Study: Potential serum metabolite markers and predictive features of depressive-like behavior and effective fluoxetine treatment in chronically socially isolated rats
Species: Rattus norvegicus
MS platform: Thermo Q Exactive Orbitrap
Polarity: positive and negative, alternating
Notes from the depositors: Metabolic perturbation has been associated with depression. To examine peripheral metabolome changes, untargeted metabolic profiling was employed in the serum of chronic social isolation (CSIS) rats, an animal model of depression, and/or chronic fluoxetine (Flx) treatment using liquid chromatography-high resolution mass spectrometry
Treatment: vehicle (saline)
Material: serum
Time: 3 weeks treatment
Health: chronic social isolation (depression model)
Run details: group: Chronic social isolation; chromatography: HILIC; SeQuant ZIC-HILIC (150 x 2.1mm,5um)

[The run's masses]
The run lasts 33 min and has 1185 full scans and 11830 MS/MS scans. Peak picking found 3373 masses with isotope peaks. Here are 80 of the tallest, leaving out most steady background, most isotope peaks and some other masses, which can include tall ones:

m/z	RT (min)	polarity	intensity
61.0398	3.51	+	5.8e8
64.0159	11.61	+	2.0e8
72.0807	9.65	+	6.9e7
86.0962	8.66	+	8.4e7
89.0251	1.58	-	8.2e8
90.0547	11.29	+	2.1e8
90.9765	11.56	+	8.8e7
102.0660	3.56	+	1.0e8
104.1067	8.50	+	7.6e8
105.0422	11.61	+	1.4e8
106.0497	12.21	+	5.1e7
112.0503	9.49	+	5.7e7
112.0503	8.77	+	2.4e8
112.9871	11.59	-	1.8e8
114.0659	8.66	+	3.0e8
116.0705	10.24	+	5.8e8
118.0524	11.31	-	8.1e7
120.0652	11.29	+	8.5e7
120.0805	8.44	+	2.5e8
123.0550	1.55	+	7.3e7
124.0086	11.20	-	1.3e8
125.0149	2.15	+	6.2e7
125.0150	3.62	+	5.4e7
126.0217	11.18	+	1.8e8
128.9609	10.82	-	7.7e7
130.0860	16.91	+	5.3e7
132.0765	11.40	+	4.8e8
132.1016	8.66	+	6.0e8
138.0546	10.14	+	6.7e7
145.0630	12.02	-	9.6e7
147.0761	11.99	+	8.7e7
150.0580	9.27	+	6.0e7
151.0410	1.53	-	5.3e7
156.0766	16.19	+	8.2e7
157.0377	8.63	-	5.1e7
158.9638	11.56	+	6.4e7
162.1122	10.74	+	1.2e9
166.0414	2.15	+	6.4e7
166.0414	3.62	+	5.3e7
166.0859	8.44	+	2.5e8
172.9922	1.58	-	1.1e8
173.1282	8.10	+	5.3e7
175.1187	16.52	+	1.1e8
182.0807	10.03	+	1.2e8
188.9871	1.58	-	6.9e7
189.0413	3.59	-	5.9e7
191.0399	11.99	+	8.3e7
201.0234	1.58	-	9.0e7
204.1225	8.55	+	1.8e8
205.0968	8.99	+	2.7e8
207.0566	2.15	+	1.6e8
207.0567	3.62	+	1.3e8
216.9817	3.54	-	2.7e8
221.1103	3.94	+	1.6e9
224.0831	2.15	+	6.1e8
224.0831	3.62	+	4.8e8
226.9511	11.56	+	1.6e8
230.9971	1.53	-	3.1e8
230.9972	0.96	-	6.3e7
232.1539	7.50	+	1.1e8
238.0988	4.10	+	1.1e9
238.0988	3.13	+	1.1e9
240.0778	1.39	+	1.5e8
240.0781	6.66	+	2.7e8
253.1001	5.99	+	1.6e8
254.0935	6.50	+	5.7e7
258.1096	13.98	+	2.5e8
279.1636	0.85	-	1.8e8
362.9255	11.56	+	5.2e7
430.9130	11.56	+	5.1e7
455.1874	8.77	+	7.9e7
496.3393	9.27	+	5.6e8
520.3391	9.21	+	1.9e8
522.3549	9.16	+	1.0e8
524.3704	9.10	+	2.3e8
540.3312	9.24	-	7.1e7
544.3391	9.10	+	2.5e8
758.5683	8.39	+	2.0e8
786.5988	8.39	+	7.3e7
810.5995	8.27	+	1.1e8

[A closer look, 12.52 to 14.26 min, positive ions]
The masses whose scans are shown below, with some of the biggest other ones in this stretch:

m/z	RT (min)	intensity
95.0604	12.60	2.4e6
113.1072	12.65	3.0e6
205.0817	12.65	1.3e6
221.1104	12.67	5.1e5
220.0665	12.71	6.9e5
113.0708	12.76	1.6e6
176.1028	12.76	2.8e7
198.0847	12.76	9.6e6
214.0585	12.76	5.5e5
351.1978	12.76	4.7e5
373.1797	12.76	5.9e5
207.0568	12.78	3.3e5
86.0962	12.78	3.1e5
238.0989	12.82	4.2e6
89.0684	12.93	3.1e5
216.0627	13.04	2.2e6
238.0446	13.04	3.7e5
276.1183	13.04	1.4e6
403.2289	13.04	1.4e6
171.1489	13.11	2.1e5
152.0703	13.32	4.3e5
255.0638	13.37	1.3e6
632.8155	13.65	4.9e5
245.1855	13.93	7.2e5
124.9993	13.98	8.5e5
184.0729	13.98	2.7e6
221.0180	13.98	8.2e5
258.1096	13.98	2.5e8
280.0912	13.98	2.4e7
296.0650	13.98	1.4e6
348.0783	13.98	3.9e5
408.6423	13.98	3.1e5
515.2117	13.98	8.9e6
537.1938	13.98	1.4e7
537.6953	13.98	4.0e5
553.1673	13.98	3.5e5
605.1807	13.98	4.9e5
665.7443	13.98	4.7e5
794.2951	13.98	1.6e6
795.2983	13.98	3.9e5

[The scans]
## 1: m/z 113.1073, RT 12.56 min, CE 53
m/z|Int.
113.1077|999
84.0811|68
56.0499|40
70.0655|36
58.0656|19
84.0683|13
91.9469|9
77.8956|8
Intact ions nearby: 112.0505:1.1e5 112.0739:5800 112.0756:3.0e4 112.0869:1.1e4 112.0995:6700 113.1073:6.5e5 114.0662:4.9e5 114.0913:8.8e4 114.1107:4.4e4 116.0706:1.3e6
[M+H]+, C6H12N2, C1CN2CCN1CC2, 1,4-Diazabicyclo[2.2.2]octane [level 2]. (Organoheterocyclic compounds > Diazinanes).
Peaks:
- 56.0499: C3H6N+ (loss of C3H7N)
- 58.0656: C3H8N+ (loss of C3H5N)
- 70.0655: C4H8N+ (loss of C2H5N)
- 84.0811: C5H10N+ (loss of CH3N)
- 113.1077: precursor

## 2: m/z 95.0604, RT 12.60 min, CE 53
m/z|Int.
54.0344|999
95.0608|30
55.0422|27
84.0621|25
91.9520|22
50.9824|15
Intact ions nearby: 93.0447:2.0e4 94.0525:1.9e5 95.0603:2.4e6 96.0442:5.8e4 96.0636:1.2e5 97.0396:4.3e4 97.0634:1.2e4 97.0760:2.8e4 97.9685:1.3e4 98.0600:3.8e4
Composition C5H7N2+; not identified further. Estimated probability 1.00.
Peaks:
- 54.0344: C3H4N+ (loss of C2H3N)
- 95.0608: precursor

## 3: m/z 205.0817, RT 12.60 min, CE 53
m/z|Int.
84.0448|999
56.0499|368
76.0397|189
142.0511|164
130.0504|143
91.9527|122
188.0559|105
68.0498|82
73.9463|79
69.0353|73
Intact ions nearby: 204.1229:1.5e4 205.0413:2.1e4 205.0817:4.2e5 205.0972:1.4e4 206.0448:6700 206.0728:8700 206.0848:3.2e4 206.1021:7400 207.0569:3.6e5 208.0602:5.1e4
[M+H]+, C7H12N2O5, NC(CCC(=O)NCC(=O)O)C(=O)O, Glutamylglycine [level 2]. (Carboxylic acids and derivatives).
Peaks:
- 56.0499: C3H6N+
- 68.0498: C4H6N+
- 76.0397: C2H6NO2+
- 84.0448: C4H6NO+
- 130.0504: C5H8NO3+ (loss of C2H5NO2)
- 142.0511: C6H8NO3+ (loss of CH5NO2)
- 188.0559: C7H10NO5+ (loss of NH3)

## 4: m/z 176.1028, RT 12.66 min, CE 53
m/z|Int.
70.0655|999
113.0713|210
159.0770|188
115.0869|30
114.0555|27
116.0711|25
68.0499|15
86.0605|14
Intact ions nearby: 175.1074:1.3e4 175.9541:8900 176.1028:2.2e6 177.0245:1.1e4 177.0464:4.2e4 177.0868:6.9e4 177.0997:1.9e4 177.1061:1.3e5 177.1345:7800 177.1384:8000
[M+H]+, C6H13N3O3, N=C(O)NCCCC(N)C(=O)O, Citrulline [level 2]. Compound class: Organic acids and derivatives > Carboxylic acids and derivatives.
Peaks:
- 68.0499: C4H6N+
- 70.0655: C4H8N+
- 86.0605: C4H8NO+ (loss of C2H6N2O2)
- 113.0713: C5H9N2O+ (loss of CH5NO2)
- 114.0555: C5H8NO2+ (loss of CH6N2O)
- 115.0869: C5H11N2O+ (loss of CH3NO2)
- 116.0711: C5H10NO2+ (*CCCC(N)C(=O)O)
- 159.0770: C6H11N2O3+ (loss of NH3)

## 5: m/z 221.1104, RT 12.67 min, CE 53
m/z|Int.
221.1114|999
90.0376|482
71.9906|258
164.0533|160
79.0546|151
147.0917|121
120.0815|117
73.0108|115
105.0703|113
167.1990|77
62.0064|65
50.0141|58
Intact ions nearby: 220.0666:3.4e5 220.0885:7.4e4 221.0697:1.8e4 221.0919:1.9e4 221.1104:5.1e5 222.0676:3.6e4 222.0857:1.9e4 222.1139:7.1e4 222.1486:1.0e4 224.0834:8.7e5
Tentative: Xylazine (C12H16N2S, [M+H]+), Cc1cccc(C)c1NC1=NCCCS1, or a close isomer. (Benzenoids / Benzene and substituted derivatives).
Peaks:
- 62.0064: CH4NS+
- 71.9906: C2H2NS+
- 73.0108: C3H5S+
- 90.0376: C3H8NS+
- 105.0703: C8H9+
- 120.0815: C8H10N+
- 147.0917: C9H11N2+ (loss of C3H6S)
- 164.0533: C9H10NS+ (loss of C3H7N)
- 221.1114: precursor

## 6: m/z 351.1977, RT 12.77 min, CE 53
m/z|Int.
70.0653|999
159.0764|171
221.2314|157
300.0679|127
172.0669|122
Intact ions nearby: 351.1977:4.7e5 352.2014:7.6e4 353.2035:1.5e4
Comes out with scan 4, and the two masses fit one molecule, C6H13N3O3, as [M+H]+ there and [2M+H]+ here. [2M+H]+ of C6H13N3O3; best candidate, uncertain: Citrulline, NC(=O)NCCCC(N)C(=O)O. Another ion of the same compound would help confirm this. Estimated probability 0.58.
Peaks:
- 70.0653: C4H8N+
- 159.0764: C6H11N2O3+

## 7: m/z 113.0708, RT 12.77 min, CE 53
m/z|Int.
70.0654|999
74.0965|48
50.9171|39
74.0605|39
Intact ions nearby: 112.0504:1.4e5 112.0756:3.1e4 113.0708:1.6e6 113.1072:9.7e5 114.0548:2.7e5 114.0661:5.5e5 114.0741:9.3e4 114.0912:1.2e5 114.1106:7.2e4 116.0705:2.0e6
Comes out with scan 4, which has this ion among its fragments, so it may be a piece broken off in the ion source. From this scan alone: Composition C5H9N2O+; not identified further. Estimated probability 0.90.
Peaks:
- 70.0654: C4H8N+ (loss of HNCO)

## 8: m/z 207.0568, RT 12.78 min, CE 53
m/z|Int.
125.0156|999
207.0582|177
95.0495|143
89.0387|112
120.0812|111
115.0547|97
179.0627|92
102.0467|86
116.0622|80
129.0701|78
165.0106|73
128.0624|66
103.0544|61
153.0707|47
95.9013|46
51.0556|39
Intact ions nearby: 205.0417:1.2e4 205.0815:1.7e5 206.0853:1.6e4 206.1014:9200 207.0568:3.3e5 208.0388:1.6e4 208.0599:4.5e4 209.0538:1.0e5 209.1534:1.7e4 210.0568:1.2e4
The ion is best explained as C12H12ClO+.
Peaks:
- 89.0387: C7H5+
- 95.0495: C6H7O+
- 103.0544: C8H7+
- 115.0547: C9H7+ (loss of C3H5ClO)
- 125.0156: C7H6Cl+ (loss of C5H6O)
- 129.0701: C10H9+ (loss of C2H3ClO)
- 153.0707: C12H9+
- 165.0106: C9H6ClO+ (loss of C3H6)
- 179.0627: C11H12Cl+ (loss of CO)
- 207.0582: precursor

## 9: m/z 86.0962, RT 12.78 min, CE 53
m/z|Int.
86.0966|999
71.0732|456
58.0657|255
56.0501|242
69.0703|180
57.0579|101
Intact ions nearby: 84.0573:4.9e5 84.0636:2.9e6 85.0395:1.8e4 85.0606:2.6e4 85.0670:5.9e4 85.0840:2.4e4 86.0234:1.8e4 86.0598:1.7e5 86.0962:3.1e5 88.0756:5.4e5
Composition C5H12N+; not identified further. Estimated probability 1.00. Class: Organonitrogen compounds.
Peaks:
- 56.0501: C3H6N+ (loss of C2H6)
- 58.0657: C3H8N+ (loss of C2H4)
- 69.0703: C5H9+ (loss of NH3)
- 86.0966: precursor

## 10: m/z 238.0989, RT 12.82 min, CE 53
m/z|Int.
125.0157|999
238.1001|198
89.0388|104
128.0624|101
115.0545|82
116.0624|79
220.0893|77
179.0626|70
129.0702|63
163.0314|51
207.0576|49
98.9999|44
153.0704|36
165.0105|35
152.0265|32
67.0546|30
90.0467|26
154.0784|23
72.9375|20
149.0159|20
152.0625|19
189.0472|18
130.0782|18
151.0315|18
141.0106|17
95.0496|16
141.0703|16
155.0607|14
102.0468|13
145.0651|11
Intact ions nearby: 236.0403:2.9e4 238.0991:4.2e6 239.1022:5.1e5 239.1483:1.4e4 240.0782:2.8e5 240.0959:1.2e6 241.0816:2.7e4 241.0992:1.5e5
C13H16ClNO, seen as [M+H]+. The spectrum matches Ketamine, O=C1CCCCC1(NC)c1ccccc1Cl (MSI level 2). Belongs to Benzene and substituted derivatives.
Peaks:
- 67.0546: C5H7+
- 89.0388: C7H5+
- 98.9999: C5H4Cl+
- 115.0545: C9H7+
- 125.0157: C7H6Cl+ chlorobenzyl
- 128.0624: C10H8+•
- 129.0702: C10H9+
- 141.0106: C7H6ClO+ (loss of C6H11N)
- 141.0703: C11H9+
- 149.0159: C9H6Cl+ (loss of C4H11NO)
- 151.0315: C9H8Cl+ (loss of C4H9NO)
- 152.0265: C8H7ClN+ (loss of C5H10O)
- 163.0314: C10H8Cl+ (loss of C3H9NO)
- 165.0105: C9H6ClO+ (loss of C4H11N)
- 238.1001: precursor

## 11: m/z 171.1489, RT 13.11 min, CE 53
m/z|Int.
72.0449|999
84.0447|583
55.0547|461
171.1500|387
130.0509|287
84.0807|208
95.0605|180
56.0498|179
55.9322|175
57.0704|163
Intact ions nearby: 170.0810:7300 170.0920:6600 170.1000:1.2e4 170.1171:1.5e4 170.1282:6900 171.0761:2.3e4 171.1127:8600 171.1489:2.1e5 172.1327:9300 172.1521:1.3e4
Ion C9H19N2O+, likely [M+H]+ of C9H18N2O; structure open. Estimated probability 0.82.
Peaks:
- 55.0547: C4H7+
- 56.0498: C3H6N+
- 57.0704: C4H9+
- 72.0449: C3H6NO+ (loss of C6H13N)
- 84.0447: C4H6NO+ (loss of C5H13N)
- 84.0807: C5H10N+ (loss of C4H9NO)
- 171.1500: precursor

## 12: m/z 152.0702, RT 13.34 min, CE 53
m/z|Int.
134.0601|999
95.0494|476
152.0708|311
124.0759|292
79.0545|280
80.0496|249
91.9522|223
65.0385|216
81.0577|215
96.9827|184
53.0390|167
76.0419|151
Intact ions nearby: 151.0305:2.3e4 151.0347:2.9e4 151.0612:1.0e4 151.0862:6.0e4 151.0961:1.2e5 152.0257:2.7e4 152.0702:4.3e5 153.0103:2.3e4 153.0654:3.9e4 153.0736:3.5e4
Composition C8H10NO2+; not identified further. Estimated probability 1.00.
Peaks:
- 53.0390: C4H5+ (loss of C4H5NO2)
- 65.0385: C5H5+ (loss of C3H5NO2)
- 79.0545: C6H7+ (loss of C2H3NO2)
- 80.0496: C5H6N+ (loss of C3H4O2)
- 95.0494: C6H7O+ (loss of C2H3NO)
- 124.0759: C7H10NO+ (loss of CO)
- 134.0601: C8H8NO+ (loss of H2O)
- 152.0708: precursor

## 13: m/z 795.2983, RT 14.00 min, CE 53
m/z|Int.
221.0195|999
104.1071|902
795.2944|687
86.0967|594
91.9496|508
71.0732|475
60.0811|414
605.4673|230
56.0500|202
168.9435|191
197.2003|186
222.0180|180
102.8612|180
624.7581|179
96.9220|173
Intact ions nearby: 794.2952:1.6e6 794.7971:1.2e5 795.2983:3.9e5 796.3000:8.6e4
Unassigned.

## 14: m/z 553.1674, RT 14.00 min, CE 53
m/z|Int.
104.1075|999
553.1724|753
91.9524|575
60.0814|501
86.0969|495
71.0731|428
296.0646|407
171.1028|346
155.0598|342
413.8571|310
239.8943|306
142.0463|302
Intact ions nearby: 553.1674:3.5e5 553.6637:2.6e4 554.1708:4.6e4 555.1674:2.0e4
Composition C16H40KN2O12P2+; not identified further. Another ion of the same compound would help confirm this. Estimated probability 0.93.
Peaks:
- 60.0814: C3H10N+
- 86.0969: C5H12N+
- 104.1075: C5H14NO+
- 171.1028: C9H15O3+
- 239.8943: CKNO9P+
- 553.1724: precursor

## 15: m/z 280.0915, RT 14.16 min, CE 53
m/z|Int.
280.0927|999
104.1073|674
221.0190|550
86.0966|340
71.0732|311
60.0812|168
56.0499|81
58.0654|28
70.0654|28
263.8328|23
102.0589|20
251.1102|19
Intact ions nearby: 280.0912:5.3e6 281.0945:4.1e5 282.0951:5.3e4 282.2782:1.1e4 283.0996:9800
Putatively Glycero-3-phosphocholine (C8H20NO6P, [M+Na]+): C[N+](C)(C)CCOP(=O)([O-])OCC(O)CO. Belongs to Lipids and lipid-like molecules / Glycerophospholipids.
Peaks:
- 58.0654: C3H8N+ dimethyliminium
- 60.0812: C3H10N+ protonated trimethylamine
- 86.0966: C5H12N+
- 104.1073: C5H14NO+ choline
- 221.0190: C5H11NaO6P+ (*CCOP(=O)([O-])OCC(O)CO)
- 280.0927: precursor

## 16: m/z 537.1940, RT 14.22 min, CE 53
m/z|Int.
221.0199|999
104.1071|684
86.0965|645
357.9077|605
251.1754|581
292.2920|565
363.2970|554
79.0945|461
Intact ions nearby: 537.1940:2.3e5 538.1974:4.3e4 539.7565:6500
Appears at about the same time as scan 15, and the two masses fit one molecule, C8H20NO6P, as [M+Na]+ there and [2M+Na]+ here. Best structure, with high confidence: Glycero-3-phosphocholine, C[N+](C)(C)CCOP(=O)([O-])OCC(O)CO (C8H20NO6P, [2M+Na]+). Estimated probability 0.91. Class: Glycerophospholipids. Another ion of the same compound would help confirm this.
Peaks:
- 86.0965: C5H12N+
- 104.1071: C5H14NO+ choline
- 251.1754: C14H23N2O2+

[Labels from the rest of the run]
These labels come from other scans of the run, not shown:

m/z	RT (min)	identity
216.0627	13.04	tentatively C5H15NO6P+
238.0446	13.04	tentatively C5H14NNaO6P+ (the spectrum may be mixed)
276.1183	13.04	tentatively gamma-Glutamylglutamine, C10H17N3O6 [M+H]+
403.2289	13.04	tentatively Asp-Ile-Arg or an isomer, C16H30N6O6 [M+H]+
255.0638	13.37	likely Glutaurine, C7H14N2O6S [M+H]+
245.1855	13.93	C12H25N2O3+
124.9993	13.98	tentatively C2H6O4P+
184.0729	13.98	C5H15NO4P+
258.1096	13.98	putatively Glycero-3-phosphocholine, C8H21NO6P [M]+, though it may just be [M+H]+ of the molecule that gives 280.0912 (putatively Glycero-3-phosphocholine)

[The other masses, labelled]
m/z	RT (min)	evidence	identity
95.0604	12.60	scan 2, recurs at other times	C5H7N2+ (perhaps background, or a peak's tail)
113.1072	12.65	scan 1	putatively 1,4-Diazabicyclo[2.2.2]octane, C6H12N2 [M+H]+, usually a lab contaminant
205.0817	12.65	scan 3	putatively Glutamylglycine, C7H12N2O5 [M+H]+
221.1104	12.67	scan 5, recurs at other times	tentatively Xylazine or an isomer, C12H16N2S [M+H]+ (perhaps background, or a peak's tail)
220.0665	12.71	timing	probably [M+2Na-H]+ of the molecule that gives 176.1028 (putatively Citrulline)
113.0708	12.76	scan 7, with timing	C5H9N2O+, probably an in-source fragment of the molecule that gives 176.1028 (putatively Citrulline)
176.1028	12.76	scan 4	putatively Citrulline, C6H13N3O3 [M+H]+
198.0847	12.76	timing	probably [M+Na]+ of the molecule that gives 176.1028 (putatively Citrulline)
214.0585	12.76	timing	probably [M+K]+ of the molecule that gives 176.1028 (putatively Citrulline)
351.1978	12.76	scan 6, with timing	probably [2M+H]+ of the molecule that gives 176.1028 (putatively Citrulline)
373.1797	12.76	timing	probably [2M+Na]+ of the molecule that gives 176.1028 (putatively Citrulline)
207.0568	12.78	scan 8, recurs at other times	C12H12ClO+ (perhaps background, or a peak's tail)
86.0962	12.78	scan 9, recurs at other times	C5H12N+ (perhaps background, or a peak's tail)
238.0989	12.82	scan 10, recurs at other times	putatively Ketamine, C13H16ClNO [M+H]+ (perhaps background, or a peak's tail)
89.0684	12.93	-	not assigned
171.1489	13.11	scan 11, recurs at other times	probably C9H18N2O [M+H]+ (perhaps background, or a peak's tail)
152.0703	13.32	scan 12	C8H10NO2+
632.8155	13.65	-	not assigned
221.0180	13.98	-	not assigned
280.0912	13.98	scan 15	putatively Glycero-3-phosphocholine, C8H20NO6P [M+Na]+
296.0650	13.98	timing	probably [M+K]+ of the molecule that gives 280.0912 (putatively Glycero-3-phosphocholine)
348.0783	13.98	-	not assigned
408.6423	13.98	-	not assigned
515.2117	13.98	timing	probably [2M+H]+ of the molecule that gives 280.0912 (putatively Glycero-3-phosphocholine)
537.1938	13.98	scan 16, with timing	probably [2M+Na]+ of the molecule that gives 280.0912 (putatively Glycero-3-phosphocholine)
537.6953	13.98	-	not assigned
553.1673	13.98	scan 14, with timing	probably [2M+K]+ of the molecule that gives 280.0912 (putatively Glycero-3-phosphocholine)
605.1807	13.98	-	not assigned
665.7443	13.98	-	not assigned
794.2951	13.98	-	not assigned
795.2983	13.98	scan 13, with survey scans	probably an isotope peak of 794.2951

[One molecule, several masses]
- At 12.76 min, 7 masses probably come from one molecule, putatively Citrulline (C6H13N3O3): 176.1028 [M+H]+, 198.0847 [M+Na]+, 214.0585 [M+K]+, 220.0665 [M+2Na-H]+, 351.1978 [2M+H]+, 373.1797 [2M+Na]+ and 113.0708 fragment.
- At 13.98 min, 5 masses probably come from one molecule, putatively Glycero-3-phosphocholine (C8H20NO6P): 280.0912 [M+Na]+, 296.0650 [M+K]+, 515.2117 [2M+H]+, 537.1938 [2M+Na]+ and 553.1673 [2M+K]+.